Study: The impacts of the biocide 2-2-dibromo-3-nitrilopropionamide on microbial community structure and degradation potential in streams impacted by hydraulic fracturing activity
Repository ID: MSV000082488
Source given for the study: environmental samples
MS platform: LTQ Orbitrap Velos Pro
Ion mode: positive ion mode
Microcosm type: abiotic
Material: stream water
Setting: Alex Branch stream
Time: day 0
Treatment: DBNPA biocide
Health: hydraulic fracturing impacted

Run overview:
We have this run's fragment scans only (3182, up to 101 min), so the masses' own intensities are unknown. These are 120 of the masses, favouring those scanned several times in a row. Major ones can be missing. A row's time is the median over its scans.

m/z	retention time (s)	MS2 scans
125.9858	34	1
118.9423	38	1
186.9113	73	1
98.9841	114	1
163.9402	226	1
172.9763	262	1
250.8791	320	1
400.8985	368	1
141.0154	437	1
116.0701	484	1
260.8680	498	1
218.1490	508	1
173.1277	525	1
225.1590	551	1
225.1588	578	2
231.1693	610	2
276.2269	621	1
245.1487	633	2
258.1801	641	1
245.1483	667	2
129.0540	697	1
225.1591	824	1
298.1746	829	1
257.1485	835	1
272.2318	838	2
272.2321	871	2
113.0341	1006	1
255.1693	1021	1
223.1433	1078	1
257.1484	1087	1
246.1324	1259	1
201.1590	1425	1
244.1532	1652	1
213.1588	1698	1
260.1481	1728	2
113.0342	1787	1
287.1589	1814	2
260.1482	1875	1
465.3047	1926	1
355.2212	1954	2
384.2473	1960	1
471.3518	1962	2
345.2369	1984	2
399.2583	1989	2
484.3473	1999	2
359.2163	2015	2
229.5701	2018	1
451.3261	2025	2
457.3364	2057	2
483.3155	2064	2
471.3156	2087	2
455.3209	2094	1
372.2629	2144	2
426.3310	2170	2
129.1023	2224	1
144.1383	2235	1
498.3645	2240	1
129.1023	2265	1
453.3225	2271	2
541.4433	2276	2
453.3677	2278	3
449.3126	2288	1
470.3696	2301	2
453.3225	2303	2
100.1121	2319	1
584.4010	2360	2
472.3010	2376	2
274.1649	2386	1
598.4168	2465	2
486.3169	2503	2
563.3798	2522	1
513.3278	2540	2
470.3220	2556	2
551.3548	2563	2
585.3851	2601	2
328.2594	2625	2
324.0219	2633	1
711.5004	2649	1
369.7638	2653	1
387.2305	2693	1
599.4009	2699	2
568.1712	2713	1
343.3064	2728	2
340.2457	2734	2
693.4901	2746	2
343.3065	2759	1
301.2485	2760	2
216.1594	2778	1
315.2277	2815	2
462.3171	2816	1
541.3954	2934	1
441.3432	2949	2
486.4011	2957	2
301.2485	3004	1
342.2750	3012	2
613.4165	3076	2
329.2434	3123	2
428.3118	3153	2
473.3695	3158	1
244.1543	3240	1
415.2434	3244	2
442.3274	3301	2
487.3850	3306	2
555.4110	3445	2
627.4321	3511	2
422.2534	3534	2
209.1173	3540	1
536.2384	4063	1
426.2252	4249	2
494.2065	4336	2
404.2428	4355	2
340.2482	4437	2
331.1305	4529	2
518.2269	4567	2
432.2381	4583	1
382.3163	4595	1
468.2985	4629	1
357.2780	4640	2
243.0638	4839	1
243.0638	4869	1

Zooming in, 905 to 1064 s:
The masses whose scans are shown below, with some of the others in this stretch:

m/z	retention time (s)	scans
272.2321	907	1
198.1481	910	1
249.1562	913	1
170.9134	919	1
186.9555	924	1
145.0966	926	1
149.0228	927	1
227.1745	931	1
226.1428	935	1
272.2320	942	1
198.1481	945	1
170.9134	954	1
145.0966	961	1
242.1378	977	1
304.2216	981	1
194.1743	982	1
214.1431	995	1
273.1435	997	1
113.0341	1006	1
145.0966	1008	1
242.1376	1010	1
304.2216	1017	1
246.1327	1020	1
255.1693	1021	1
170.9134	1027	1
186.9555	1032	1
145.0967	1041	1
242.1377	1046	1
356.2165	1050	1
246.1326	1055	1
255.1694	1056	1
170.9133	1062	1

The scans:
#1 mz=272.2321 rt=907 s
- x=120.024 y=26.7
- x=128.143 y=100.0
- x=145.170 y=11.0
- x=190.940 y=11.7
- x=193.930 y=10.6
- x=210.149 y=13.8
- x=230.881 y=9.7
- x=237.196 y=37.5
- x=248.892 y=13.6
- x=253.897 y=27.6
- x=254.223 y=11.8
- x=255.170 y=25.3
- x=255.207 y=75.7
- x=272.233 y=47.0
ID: Mass differences fit NH3 to 255.207, H2O to 254.223, H2O + NH3 to 237.196. Ranked ion formulas (unconfirmed): C14H30N3O2+ 0.85. The first would be C14H29N3O2 as [M+H]+.

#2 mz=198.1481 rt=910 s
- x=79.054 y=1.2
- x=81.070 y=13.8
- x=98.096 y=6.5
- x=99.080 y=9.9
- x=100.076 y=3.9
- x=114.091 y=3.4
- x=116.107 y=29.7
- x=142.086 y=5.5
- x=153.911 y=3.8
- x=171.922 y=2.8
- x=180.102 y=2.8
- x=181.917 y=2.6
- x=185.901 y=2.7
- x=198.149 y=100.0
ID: Ion C11H20NO2+, likely [M+H]+ of C11H19NO2; structure open.
Chance of each structure for C11H19NO2 [M+H]+:
C=CCCC(=O)NCCCCCC=O (in silico) (0.13)
N-(3-hydroxy-2,2-dimethylcyclobutyl)-3-methylbut-2-enamide, CC(C)=CC(=O)NC1CC(O)C1(C)C (0.09)
N-(4-hydroxycyclohexyl)-3-methylbut-2-enamide, CC(C)=CC(=O)NC1CCC(O)CC1 (0.03)
other (0.75)

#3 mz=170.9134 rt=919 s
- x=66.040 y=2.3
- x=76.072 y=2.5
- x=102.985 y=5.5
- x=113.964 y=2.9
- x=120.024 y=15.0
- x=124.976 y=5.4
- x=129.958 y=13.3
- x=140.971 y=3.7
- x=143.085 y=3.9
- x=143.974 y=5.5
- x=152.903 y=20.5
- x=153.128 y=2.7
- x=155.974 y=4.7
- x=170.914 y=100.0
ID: Reads as inorganic or metal-containing ion.

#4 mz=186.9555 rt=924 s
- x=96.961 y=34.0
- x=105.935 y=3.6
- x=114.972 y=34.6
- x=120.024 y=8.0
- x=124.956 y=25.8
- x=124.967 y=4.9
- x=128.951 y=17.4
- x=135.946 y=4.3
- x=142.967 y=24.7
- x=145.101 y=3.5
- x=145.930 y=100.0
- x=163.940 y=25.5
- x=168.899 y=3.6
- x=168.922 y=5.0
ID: Reads as inorganic or metal-containing ion.

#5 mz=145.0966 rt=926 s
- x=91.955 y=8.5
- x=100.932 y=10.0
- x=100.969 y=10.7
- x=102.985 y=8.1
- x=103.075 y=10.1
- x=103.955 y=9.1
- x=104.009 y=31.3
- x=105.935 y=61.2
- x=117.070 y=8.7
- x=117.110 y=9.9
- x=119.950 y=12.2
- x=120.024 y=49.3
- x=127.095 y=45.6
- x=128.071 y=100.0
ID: Mass differences fit NH3 to 128.071. Ion C6H13N2O2+, likely [M+H]+ of C6H12N2O2; structure open. Some main peaks are unassigned, so the spectrum may be mixed.

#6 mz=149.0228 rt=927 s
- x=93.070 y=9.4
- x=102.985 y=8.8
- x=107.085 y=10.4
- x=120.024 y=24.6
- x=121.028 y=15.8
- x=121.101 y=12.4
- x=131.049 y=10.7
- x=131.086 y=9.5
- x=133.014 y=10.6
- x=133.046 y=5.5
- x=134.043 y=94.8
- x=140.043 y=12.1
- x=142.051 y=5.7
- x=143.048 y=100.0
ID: Mass differences fit CO to 121.028. Ion formula probably C8H5O3+. This spectrum alone may not be enough to confirm it. Some main peaks are unassigned, so the spectrum may be mixed.

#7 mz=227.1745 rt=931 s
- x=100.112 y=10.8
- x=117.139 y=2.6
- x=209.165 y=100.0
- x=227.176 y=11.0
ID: Mass differences fit H2O to 209.165. Ion C12H23N2O2+, likely [M+H]+ of C12H22N2O2; structure open.
Chance of each structure for C12H22N2O2 [M+H]+:
1,8-diazacyclotetradecane-2,7-dione, O=C1CCCCC(=O)NCCCCCCN1 (0.12)
other (0.88)

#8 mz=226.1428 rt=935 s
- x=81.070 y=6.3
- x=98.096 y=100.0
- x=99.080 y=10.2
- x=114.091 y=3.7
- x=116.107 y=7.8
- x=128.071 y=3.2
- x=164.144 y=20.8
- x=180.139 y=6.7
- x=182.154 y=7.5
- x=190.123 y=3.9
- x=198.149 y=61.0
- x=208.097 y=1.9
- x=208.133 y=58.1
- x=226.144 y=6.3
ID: Ion formula C12H20NO3+; adduct and structure open.

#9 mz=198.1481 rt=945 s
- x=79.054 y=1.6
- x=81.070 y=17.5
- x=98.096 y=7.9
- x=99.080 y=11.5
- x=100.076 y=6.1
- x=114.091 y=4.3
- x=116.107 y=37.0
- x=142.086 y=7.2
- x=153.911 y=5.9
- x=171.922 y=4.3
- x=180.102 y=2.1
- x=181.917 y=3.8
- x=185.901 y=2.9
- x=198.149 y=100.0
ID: Ion C11H20NO2+, likely [M+H]+ of C11H19NO2; structure open.
Chance of each structure for C11H19NO2 [M+H]+:
C=CCCC(=O)NCCCCCC=O (in silico) (0.13)
N-(3-hydroxy-2,2-dimethylcyclobutyl)-3-methylbut-2-enamide, CC(C)=CC(=O)NC1CC(O)C1(C)C (0.09)
N-(4-hydroxycyclohexyl)-3-methylbut-2-enamide, CC(C)=CC(=O)NC1CCC(O)CC1 (0.03)
other (0.75)

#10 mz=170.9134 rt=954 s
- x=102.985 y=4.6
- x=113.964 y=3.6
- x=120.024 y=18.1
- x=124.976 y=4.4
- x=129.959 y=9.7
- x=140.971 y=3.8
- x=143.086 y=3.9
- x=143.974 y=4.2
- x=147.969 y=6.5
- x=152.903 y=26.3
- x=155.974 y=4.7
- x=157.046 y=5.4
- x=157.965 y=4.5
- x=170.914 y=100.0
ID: Reads as inorganic or metal-containing ion.

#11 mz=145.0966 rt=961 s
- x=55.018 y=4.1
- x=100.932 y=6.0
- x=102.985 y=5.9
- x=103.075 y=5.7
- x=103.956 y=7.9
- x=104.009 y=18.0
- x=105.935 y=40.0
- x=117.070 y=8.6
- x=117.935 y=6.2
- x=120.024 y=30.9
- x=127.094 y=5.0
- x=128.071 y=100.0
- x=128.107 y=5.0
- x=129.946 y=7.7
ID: Mass differences fit NH3 to 128.071. Ion C6H13N2O2+, likely [M+H]+ of C6H12N2O2; structure open.
Chance of each structure for C6H12N2O2 [M+H]+:
Adipamide, NC(=O)CCCCC(N)=O (0.15)
3-methylpentanediamide, CC(CC(N)=O)CC(N)=O (0.03)
other (0.82)

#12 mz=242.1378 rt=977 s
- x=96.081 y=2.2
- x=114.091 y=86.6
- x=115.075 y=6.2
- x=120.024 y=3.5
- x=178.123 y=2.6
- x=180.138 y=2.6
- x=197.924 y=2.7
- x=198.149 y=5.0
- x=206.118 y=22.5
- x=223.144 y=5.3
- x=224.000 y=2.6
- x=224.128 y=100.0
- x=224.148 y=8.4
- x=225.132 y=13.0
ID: Ion C12H20NO4+, likely [M+H]+ of C12H19NO4; structure open.

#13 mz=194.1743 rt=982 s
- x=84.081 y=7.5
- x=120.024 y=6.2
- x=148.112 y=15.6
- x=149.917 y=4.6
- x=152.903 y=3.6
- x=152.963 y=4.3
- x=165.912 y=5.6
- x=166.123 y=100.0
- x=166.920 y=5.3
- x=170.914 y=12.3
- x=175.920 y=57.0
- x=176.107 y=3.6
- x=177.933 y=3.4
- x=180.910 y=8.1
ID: Not annotated.

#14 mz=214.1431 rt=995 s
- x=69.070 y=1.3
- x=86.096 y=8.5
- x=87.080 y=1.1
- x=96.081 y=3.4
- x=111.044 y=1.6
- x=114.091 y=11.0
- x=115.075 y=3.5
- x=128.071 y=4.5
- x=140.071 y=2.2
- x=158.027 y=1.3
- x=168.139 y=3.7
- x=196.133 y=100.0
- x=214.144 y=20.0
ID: Ion C11H20NO3+, likely [M+H]+ of C11H19NO3; structure open.
Chance of each structure for C11H19NO3 [M+H]+:
CNC(=O)C1CCC(C)(C(=O)O)C1(C)C (0.09)
CNC(=O)C1(C)CCC(C(=O)O)C1(C)C (0.04)
other (0.87)

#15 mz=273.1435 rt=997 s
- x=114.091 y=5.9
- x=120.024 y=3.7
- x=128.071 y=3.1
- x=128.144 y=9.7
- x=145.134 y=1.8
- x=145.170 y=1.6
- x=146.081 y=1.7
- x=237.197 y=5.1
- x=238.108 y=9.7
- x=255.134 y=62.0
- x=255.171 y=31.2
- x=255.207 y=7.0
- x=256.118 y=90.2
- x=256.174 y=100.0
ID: Mass differences fit NH3 to 256.118, H2O to 255.134.

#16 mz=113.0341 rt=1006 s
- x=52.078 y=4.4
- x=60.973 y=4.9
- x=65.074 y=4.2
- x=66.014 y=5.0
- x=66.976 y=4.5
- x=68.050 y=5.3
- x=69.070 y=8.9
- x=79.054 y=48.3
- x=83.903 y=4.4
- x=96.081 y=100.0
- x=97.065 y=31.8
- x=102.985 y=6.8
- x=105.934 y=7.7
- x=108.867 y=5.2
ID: Ion formula probably C4H5N2O2+. Some main peaks are unassigned, so the spectrum may be mixed.

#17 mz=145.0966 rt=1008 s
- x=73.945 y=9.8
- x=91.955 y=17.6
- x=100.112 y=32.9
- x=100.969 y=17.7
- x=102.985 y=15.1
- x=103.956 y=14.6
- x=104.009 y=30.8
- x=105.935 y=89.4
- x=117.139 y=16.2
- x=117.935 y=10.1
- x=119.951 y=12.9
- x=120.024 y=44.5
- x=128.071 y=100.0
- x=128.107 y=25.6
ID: Mass differences fit NH3 to 128.071. Ion C6H13N2O2+, likely [M+H]+ of C6H12N2O2; structure open. Some main peaks are unassigned, so the spectrum may be mixed.

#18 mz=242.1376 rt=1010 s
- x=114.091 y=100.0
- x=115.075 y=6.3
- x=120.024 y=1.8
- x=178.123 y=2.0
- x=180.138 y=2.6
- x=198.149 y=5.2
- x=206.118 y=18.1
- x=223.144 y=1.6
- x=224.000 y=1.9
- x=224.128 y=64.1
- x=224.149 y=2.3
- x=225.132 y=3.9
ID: Ion C12H20NO4+, likely [M+H]+ of C12H19NO4; structure open.

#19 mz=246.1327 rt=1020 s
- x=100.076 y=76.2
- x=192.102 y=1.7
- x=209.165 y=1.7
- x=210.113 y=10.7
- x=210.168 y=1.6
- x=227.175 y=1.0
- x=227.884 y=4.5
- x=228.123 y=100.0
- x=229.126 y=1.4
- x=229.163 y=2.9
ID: Ion C11H20NO5+, likely [M+H]+ of C11H19NO5; structure open.

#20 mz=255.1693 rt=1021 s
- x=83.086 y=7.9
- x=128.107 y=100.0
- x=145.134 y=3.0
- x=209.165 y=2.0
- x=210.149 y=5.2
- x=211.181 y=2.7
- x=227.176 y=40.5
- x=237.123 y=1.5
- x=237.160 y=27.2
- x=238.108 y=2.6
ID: Ion formula C13H23N2O3+; adduct and structure open.

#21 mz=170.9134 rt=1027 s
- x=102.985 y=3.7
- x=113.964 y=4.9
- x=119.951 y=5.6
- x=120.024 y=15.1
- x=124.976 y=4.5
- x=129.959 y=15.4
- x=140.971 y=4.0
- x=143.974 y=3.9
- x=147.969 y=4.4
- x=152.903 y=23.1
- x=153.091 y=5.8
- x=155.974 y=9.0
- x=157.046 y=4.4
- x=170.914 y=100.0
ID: Reads as inorganic or metal-containing ion.

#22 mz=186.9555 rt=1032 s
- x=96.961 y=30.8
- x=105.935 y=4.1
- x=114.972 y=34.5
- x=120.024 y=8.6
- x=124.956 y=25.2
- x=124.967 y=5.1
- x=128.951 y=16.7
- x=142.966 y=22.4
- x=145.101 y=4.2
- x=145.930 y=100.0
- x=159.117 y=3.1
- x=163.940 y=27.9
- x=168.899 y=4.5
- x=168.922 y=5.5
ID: Reads as inorganic or metal-containing ion.

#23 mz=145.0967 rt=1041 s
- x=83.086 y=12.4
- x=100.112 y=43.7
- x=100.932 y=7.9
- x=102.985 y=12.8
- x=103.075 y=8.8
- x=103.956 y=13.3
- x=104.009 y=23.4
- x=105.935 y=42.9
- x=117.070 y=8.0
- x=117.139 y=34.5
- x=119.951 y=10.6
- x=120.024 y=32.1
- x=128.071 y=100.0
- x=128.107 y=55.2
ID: Mass differences fit NH3 to 128.071. Ion formula C6H13N2O2+; adduct and structure open. Some main peaks are unassigned, so the spectrum may be mixed.

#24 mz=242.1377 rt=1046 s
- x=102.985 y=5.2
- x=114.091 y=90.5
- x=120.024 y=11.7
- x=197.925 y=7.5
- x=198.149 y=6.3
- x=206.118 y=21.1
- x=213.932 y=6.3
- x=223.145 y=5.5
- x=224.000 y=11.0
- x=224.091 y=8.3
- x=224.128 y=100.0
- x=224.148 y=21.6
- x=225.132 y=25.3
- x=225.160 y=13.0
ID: Mass differences fit H2O to 224.128, 2 H2O to 206.118. Ion C12H20NO4+, likely [M+H]+ of C12H19NO4; structure open.

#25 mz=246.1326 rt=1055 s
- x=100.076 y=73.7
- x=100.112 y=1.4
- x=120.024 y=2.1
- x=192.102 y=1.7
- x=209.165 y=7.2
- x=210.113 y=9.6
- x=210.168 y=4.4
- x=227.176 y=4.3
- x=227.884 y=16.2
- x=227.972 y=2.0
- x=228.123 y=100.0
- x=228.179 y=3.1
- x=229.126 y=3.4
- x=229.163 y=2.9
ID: Mass differences fit H2O to 228.123, C6H10O4 to 100.076. Ion C11H20NO5+, likely [M+H]+ of C11H19NO5; structure open.

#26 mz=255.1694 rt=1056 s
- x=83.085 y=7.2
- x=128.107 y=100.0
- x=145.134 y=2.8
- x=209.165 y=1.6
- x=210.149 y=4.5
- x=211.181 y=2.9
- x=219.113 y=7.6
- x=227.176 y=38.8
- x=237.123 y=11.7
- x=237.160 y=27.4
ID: Ion formula C13H23N2O3+; adduct and structure open.

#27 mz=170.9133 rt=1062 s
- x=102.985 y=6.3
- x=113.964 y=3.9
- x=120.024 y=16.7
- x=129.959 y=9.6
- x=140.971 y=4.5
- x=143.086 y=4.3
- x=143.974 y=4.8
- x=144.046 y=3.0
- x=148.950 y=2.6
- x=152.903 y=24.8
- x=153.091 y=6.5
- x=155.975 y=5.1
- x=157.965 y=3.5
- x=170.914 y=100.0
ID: Reads as inorganic or metal-containing ion.

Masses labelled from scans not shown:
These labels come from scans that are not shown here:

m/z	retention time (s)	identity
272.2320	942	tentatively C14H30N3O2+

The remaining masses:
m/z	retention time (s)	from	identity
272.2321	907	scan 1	unknown
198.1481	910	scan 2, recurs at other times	probably C11H19NO2 [M+H]+ (perhaps background, or a peak's tail)
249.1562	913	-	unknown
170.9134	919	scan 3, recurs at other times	probably an inorganic or metal-containing ion (perhaps background, or a peak's tail)
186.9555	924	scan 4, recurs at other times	probably an inorganic or metal-containing ion (perhaps background, or a peak's tail)
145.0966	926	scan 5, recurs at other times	probably C6H12N2O2 [M+H]+ (the spectrum may be mixed) (perhaps background, or a peak's tail)
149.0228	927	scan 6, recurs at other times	tentatively C8H5O3+ (the spectrum may be mixed) (perhaps background, or a peak's tail)
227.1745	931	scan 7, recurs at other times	probably C12H22N2O2 [M+H]+ (perhaps background, or a peak's tail)
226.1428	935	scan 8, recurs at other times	C12H20NO3+ (perhaps background, or a peak's tail)
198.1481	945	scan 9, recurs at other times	probably C11H19NO2 [M+H]+ (perhaps background, or a peak's tail)
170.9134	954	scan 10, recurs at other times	probably an inorganic or metal-containing ion (perhaps background, or a peak's tail)
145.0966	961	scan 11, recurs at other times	probably C6H12N2O2 [M+H]+ (perhaps background, or a peak's tail)
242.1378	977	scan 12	probably C12H19NO4 [M+H]+
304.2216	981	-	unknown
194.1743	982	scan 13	unknown
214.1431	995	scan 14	probably C11H19NO3 [M+H]+
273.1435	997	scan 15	unknown
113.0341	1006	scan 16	tentatively C4H5N2O2+ (the spectrum may be mixed)
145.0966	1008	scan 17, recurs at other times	probably C6H12N2O2 [M+H]+ (the spectrum may be mixed) (perhaps background, or a peak's tail)
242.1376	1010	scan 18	probably C12H19NO4 [M+H]+
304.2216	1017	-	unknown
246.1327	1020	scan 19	probably C11H19NO5 [M+H]+
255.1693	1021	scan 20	C13H23N2O3+
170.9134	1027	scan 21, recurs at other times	probably an inorganic or metal-containing ion (perhaps background, or a peak's tail)
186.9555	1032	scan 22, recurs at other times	probably an inorganic or metal-containing ion (perhaps background, or a peak's tail)
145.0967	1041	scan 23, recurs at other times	probably C6H13N2O2+ (the spectrum may be mixed) (perhaps background, or a peak's tail)
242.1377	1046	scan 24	probably C12H19NO4 [M+H]+
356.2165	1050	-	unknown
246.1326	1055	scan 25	probably C11H19NO5 [M+H]+
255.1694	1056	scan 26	C13H23N2O3+
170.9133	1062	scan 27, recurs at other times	probably an inorganic or metal-containing ion (perhaps background, or a peak's tail)